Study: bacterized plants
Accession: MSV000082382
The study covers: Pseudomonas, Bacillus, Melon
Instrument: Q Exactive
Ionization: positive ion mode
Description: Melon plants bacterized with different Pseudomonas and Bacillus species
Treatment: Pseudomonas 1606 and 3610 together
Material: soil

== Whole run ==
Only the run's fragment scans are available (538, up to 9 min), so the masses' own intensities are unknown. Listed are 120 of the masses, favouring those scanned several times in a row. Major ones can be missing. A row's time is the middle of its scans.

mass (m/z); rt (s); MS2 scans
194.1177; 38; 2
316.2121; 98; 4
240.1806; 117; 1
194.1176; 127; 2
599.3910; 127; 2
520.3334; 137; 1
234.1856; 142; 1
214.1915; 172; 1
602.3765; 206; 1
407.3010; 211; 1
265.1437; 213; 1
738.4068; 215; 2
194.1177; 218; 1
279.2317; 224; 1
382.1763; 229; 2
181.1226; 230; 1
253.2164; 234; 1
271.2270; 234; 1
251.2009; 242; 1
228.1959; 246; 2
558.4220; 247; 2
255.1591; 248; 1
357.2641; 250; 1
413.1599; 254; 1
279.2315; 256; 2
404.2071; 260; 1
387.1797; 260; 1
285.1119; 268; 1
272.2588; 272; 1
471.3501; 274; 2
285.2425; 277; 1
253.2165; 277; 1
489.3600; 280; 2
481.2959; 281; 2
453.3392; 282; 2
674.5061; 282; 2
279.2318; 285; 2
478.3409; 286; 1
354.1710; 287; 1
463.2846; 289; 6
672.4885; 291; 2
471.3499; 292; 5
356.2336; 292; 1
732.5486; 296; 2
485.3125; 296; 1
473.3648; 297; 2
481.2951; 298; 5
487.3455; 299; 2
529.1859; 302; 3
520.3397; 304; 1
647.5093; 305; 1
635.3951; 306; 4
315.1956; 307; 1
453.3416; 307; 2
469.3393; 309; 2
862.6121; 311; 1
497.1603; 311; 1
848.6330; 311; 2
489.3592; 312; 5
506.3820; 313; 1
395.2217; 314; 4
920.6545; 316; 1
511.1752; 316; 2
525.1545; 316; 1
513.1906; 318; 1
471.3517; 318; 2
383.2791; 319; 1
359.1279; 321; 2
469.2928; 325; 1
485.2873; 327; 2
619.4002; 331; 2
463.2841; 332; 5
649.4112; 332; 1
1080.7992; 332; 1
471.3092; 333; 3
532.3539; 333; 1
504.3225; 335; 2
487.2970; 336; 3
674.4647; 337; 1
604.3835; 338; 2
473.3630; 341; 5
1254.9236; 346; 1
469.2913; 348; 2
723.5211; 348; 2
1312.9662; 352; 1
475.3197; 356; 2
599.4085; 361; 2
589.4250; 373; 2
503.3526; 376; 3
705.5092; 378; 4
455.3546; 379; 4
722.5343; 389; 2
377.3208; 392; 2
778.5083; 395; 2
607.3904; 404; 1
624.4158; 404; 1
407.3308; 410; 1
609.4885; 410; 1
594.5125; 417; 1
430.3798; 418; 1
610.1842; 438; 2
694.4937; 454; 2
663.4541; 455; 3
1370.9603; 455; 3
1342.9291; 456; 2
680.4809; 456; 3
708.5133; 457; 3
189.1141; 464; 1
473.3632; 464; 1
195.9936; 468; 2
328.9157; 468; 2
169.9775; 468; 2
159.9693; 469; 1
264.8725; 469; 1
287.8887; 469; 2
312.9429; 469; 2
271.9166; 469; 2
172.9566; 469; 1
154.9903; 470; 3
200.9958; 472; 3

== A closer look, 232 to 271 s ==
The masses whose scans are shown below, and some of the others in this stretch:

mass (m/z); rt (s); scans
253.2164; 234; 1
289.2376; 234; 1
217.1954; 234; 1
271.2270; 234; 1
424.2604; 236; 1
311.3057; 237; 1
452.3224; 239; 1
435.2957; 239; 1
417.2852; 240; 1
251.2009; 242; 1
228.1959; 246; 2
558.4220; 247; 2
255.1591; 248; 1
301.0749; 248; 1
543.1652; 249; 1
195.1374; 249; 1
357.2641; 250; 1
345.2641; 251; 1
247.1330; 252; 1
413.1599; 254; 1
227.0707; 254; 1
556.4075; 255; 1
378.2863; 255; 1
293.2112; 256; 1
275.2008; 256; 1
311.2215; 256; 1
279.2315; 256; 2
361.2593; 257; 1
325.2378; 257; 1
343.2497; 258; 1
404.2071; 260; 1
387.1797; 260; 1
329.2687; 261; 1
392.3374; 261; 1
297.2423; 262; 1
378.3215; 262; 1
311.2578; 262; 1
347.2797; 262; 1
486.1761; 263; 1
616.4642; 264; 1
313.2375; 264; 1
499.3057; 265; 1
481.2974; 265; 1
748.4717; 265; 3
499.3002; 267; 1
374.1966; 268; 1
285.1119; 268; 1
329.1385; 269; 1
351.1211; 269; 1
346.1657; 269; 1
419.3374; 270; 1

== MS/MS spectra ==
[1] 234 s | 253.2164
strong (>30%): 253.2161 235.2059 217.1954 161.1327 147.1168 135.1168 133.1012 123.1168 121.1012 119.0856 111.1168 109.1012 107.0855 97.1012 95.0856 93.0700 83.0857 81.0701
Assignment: Fragment formulas: 217.1954 C16H25+, 97.1012 C7H13+, 95.0856 C7H11+. The ion is C16H29O2+. (p = 1.00) Class: Fatty Acyls.

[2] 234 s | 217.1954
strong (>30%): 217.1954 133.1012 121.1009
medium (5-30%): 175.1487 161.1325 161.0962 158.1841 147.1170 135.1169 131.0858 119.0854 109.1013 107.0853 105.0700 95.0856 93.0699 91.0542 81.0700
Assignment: The ion is C16H25+. (p = 1.00)

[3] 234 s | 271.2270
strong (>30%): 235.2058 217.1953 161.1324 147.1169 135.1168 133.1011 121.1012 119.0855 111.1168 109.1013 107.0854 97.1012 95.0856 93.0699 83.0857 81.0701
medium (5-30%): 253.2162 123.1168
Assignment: Level 3: related to the [M+H]+ ion of 12-Hydroxy lauric acid, O=C(O)CCCCCCCCCCCO, with +C4H6 (+54.0470 Da). Ion C16H31O3+, neutral C16H30O3. The formula is firmer than the structure.

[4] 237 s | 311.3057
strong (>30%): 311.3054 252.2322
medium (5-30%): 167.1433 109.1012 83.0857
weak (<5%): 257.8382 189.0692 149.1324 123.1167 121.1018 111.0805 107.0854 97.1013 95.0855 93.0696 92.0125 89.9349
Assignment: The ion is C19H39N2O+. (p = 0.95)

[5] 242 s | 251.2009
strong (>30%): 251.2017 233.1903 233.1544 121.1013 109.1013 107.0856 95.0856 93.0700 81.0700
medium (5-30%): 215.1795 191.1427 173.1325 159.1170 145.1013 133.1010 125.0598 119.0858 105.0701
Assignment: Assigned ions: 95.0856 C7H11+, 81.0700 C6H9+. The ion is C16H27O2+. (p = 1.00)

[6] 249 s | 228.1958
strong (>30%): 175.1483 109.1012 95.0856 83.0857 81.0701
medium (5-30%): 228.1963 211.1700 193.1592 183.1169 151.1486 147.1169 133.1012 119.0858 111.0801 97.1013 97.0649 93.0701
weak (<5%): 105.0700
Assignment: Assigned ions: 175.1483 C13H19+, 133.1012 C10H13+, 109.1012 C8H13+, 95.0856 C7H11+, 83.0857 C6H11+, 81.0701 C6H9+. The ion is C13H26NO2+. (p = 1.00) Class: Fatty Acyls.

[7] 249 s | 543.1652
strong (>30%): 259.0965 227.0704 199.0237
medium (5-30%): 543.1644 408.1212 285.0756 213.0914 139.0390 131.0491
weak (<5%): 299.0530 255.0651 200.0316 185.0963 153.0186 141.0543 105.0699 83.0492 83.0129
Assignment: Ranked ion formulas (unconfirmed): C31H27O9+ 0.21.

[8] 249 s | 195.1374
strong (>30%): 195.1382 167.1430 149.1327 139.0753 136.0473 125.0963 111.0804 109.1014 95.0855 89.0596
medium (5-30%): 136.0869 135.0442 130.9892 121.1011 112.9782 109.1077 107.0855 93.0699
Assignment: Fragment formulas: 167.1430 C11H19O+, 149.1327 C11H17+, 111.0804 C7H11O+, 109.1014 C8H13+. The ion is C12H19O2+. (p = 1.00)

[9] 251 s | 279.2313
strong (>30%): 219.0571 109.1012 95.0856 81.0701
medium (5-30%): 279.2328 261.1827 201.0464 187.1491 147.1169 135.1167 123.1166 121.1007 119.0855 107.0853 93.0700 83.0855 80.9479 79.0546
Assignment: The ion is C18H31O2+. (p = 1.00)

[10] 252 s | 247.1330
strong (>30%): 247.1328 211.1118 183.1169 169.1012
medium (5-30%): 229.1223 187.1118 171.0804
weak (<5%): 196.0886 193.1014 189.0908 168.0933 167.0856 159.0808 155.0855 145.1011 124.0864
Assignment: Assigned product ions: 211.1118 C15H15O+, 183.1169 C14H15+, 169.1012 C13H13+. The ion is C15H19O3+. (p = 1.00)

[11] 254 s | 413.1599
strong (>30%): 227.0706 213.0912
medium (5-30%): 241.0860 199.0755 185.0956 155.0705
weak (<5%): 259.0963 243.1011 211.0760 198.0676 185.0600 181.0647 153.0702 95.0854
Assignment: Best ion formula, uncertain: C23H25O7+. (p = 0.65).
Candidates for C23H24O7 [M+H]+, with the chance of each:
COC(=O)C1(COc2c(-c3ccc4c(c3)COC4=O)ccc(OC)c2OC)CCC1 (10%)
none of these (90%)

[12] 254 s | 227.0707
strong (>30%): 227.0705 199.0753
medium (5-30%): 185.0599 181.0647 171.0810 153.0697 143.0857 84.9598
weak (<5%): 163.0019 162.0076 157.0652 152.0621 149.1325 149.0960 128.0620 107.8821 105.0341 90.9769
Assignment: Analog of 1-Hydroxyanthraquinone (O=C1c2ccccc2C(=O)c2c(O)cccc21); mass difference +2.0157, +H2. Formula C14H10O3, [M+H]+. Likely change: two more hydrogens (a reduced form). The link is tentative.

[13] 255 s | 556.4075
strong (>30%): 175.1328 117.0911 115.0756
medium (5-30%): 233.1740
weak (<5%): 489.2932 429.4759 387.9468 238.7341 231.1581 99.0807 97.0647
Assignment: Fragment formulas: 117.0911 C6H13O2+, 115.0756 C6H11O2+. Ion C27H58NO10+, likely [M+NH4]+ of C27H54O10; structure open. (p = 0.94)

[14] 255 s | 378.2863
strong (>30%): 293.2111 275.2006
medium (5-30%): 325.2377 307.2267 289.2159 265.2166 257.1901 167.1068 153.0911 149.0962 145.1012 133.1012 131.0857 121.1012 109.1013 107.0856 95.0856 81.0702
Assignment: Assigned ions: 325.2377 C19H33O4+, 307.2267 C19H31O3+, 293.2111 C18H29O3+, 275.2006 C18H27O2+, 95.0856 C7H11+, 81.0702 C6H9+. Ion C19H40NO6+, likely [M+NH4]+ of C19H36O6; structure open. (p = 0.98) Class: Fatty Acyls.

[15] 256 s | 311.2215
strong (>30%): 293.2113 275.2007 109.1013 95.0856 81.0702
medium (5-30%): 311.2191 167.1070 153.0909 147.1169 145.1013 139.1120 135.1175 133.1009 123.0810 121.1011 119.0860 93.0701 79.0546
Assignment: The ion is C18H31O4+. (p = 1.00)

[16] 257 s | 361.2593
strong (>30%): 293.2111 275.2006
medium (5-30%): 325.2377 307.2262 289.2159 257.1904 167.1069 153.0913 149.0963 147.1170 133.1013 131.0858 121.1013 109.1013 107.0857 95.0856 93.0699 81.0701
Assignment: Appears at about the same time as scan 14, and together they fit one molecule, C19H36O6, as [M+NH4]+ there and [M+H]+ here. So this ion is probably C19H37O6+.

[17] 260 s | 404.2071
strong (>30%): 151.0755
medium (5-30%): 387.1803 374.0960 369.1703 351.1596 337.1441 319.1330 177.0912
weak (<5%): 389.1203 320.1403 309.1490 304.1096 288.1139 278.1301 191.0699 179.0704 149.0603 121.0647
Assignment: Losses from the precursor: H2O + NH3 to 369.1703. [M+NH4]+ of C22H26O6; best candidate, uncertain: Arctigenin methyl ether, COc1ccc(CC2COC(=O)C2Cc2ccc(OC)c(OC)c2)cc1OC. (p = 0.64). Class: Furanoid lignans.
Candidates for C22H26O6 [M+NH4]+, with the chance of each:
Arctigenin methyl ether, COc1ccc(CC2COC(=O)C2Cc2ccc(OC)c(OC)c2)cc1OC (64%)
CCOc1cc(CC2C(=O)OCC2Cc2ccc(OC)c(OC)c2)ccc1O (5%)
none of these (31%)

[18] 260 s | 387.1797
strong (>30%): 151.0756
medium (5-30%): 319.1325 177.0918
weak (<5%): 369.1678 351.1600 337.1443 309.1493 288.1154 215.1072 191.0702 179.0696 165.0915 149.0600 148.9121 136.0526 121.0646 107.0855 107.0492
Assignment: Appears at about the same time as scan 17, and the two masses fit one molecule, C22H26O6, as [M+NH4]+ there and [M+H]+ here. That would make the ion C22H27O6+.

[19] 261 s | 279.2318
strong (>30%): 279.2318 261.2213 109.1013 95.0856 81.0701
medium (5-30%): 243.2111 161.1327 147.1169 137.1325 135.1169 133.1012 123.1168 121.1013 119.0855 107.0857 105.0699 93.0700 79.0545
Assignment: Fragments: 95.0856 C7H11+, 81.0701 C6H9+. The ion is C18H31O2+. (p = 1.00) Class: Fatty Acyls.

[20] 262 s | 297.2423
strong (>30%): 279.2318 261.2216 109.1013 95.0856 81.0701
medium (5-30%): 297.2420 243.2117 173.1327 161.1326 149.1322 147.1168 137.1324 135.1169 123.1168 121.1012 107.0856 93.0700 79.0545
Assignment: The ion is C18H33O3+. (p = 1.00)

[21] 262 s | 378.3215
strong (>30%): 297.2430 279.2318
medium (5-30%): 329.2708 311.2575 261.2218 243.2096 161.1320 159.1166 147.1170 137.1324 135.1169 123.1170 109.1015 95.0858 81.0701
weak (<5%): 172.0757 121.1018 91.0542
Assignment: Fragments: 297.2430 C18H33O3+, 279.2318 C18H31O2+. Ion C20H44NO5+, likely [M+NH4]+ of C20H40O5; structure open. (p = 0.99) Class: Fatty Acyls.

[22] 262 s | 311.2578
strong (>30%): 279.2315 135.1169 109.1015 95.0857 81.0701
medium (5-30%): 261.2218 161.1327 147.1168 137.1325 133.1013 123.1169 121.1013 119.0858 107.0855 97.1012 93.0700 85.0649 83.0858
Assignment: Fragment formulas: 109.1015 C8H13+, 95.0857 C7H11+, 81.0701 C6H9+. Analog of FA 20:2; mass difference +1.9793, +O -CH2. Likely C19H34O3, observed as [M+H]+. The link is tentative.

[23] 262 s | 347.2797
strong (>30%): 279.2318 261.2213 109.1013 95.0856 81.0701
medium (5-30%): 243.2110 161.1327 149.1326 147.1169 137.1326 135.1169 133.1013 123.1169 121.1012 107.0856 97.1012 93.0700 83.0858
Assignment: Ion C19H39O5+, likely [M+H]+ of C19H38O5; structure open. (p = 1.00). Class: Fatty Acyls.
Candidates for C19H38O5 [M+H]+, with the chance of each:
methyl 9,10,18-trihydroxyoctadecanoate, COC(=O)CCCCCCCC(O)C(O)CCCCCCCCO (4%)
9,18-dihydroxy-10-methoxyoctadecanoic acid, COC(CCCCCCCCO)C(O)CCCCCCCC(=O)O (4%)
10,18-dihydroxy-9-methoxyoctadecanoic acid, COC(CCCCCCCC(=O)O)C(O)CCCCCCCCO (4%)
none of these (88%)

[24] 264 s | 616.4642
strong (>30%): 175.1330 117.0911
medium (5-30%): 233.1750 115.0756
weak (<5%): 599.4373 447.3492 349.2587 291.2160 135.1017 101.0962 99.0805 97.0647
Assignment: [M+NH4]+ of C30H62O11: PPG (10), CC(O)COC(C)COC(C)COC(C)COC(C)COC(C)COC(C)COC(C)COC(C)COC(C)CO, or an isomer much like it. (p = 0.95). Class: Organooxygen compounds.
Candidates for C30H62O11 [M+NH4]+, with the chance of each:
PPG (10), CC(O)COC(C)COC(C)COC(C)COC(C)COC(C)COC(C)COC(C)COC(C)COC(C)CO (48%)
CC(O)COC(C)COC(C)COC(C)COC(C)COCC(C)OCC(C)OCC(C)OCC(C)OCC(C)O (10%)
none of these (42%)

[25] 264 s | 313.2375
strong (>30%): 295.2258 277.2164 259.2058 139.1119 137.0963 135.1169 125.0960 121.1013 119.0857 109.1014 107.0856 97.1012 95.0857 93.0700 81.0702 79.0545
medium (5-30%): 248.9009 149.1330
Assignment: Fragments: 277.2164 C18H29O2+, 135.1169 C10H15+, 93.0700 C7H9+. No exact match. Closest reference: FA 18:2;O3 ([M+H-H2O]+ 311.2217), shifted by +2.0157 (+H2). That gives C18H33O4+. The scaffold is a hypothesis.

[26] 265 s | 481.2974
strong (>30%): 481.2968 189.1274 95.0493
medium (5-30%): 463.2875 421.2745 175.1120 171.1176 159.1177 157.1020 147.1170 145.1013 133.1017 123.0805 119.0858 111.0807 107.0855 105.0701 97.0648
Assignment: The ion is C30H41O5+. (p = 1.00) Class: Steroids and steroid derivatives.

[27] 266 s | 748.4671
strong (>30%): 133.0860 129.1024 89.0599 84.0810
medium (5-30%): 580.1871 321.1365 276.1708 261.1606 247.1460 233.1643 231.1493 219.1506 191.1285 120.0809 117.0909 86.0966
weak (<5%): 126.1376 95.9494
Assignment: Small ions: 120.0809 C8H10N+, 89.0599 C4H9O2+, 86.0966 C5H12N+, 84.0810 C5H10N+.

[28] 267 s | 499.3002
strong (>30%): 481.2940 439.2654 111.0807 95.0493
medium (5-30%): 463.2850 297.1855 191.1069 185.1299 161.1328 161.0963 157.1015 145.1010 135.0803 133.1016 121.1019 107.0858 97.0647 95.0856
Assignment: Small ions: 161.1328 C12H17+, 145.1010 C11H13+, 133.1016 C10H13+, 111.0807 C7H11O+, 95.0856 C7H11+.

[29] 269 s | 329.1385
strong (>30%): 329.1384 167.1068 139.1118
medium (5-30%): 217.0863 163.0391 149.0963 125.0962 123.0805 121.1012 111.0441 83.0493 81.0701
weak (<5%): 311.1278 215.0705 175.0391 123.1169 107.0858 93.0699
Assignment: Assigned ions: 167.1068 C10H15O2+, 163.0391 C9H7O3+, 149.0963 C10H13O+, 139.1118 C9H15O+, 111.0441 C6H7O2+, 83.0493 C5H7O+. The ion is C19H21O5+. (p = 1.00) Class: Coumarins and derivatives.

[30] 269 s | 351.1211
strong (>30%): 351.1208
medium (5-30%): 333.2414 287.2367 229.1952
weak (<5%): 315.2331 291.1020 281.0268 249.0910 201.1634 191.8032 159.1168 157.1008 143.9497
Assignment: The ion is C19H20NaO5+. Another ion of the same compound would help confirm this.

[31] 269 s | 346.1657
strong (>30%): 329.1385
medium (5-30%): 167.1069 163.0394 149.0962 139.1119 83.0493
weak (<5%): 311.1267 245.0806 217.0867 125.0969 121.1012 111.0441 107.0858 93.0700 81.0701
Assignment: Peaks explained: 329.1385 C19H21O5+, 167.1069 C10H15O2+, 163.0394 C9H7O3+, 149.0962 C10H13O+, 139.1119 C9H15O+, 83.0493 C5H7O+. Ion C19H24NO5+, likely [M+NH4]+ of C19H20O5; structure open. (p = 0.99).
Candidates for C19H20O5 [M+NH4]+, with the chance of each:
7-[3-(5,5-dimethyl-4-oxofuran-2-yl)butoxy]chromen-2-one, CC(CCOc1ccc2ccc(=O)oc2c1)C1=CC(=O)C(C)(C)O1 (26%)
none of these (74%)

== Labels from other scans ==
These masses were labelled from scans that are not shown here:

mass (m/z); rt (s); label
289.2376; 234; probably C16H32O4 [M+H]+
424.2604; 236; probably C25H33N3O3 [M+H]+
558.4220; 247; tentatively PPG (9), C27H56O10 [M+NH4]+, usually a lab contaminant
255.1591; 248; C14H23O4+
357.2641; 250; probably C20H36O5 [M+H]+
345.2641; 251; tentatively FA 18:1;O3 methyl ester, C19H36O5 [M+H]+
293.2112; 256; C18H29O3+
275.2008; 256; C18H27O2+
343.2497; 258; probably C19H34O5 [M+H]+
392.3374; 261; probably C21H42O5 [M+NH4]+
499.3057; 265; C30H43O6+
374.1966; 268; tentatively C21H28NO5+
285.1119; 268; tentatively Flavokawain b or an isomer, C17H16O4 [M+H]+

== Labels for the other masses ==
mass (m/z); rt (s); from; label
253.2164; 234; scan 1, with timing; probably [M+H-2H2O]+ of the molecule that gives 289.2376 (C16H32O4)
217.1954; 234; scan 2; C16H25+
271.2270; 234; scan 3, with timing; probably [M+H-H2O]+ of the molecule that gives 289.2376 (C16H32O4)
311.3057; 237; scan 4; C19H39N2O+
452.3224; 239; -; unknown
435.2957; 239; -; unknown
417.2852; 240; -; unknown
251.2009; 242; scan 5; C16H27O2+
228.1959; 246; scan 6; C13H26NO2+
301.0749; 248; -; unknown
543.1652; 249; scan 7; unknown
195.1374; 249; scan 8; C12H19O2+
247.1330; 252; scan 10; C15H19O3+
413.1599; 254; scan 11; tentatively C23H25O7+
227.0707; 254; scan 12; probably C14H10O3 [M+H]+
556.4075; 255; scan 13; probably C27H54O10 [M+NH4]+
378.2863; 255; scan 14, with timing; probably [M+NH4]+ of the molecule that gives 361.2593 (C19H36O6)
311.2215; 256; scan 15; C18H31O4+
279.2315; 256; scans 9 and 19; C18H31O2+
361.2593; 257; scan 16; probably C19H36O6 [M+H]+
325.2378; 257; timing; probably [M+H-2H2O]+ of the molecule that gives 361.2593 (C19H36O6)
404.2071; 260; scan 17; tentatively Arctigenin methyl ether, C22H26O6 [M+NH4]+
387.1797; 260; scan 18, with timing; probably [M+H]+ of the molecule that gives 404.2071 (tentatively Arctigenin methyl ether)
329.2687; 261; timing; probably [M+H-H2O]+ of the molecule that gives 347.2797 (C19H38O5)
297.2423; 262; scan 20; C18H33O3+
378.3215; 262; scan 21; probably C20H40O5 [M+NH4]+
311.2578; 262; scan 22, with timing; probably [M+H-2H2O]+ of the molecule that gives 347.2797 (C19H38O5)
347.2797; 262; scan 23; probably C19H38O5 [M+H]+
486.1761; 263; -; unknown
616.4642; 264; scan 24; PPG (10) or an isomer, C30H62O11 [M+NH4]+, usually a lab contaminant
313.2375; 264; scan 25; C18H33O4+
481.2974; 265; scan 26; C30H41O5+
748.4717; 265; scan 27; unknown
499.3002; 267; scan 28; unknown
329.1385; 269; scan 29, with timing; probably [M+H]+ of the molecule that gives 346.1657 (C19H20O5)
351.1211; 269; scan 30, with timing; probably [M+Na]+ of the molecule that gives 346.1657 (C19H20O5)
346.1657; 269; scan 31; probably C19H20O5 [M+NH4]+
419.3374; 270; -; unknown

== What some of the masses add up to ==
- At 234 s, 3 masses probably come from one molecule, C16H32O4: 289.2376 [M+H]+, 271.2270 [M+H-H2O]+ and 253.2164 [M+H-2H2O]+.
- At 257 s, 3 masses probably come from one molecule, C19H36O6: 361.2593 [M+H]+, 378.2863 [M+NH4]+ and 325.2378 [M+H-2H2O]+.
- At 260 s, 2 masses probably come from one molecule, tentatively Arctigenin methyl ether (C22H26O6): 404.2071 [M+NH4]+ and 387.1797 [M+H]+.
- At 262 s, 3 masses probably come from one molecule, C19H38O5: 347.2797 [M+H]+, 329.2687 [M+H-H2O]+ and 311.2578 [M+H-2H2O]+.
- At 269 s, 3 masses probably come from one molecule, C19H20O5: 346.1657 [M+NH4]+, 329.1385 [M+H]+ and 351.1211 [M+Na]+.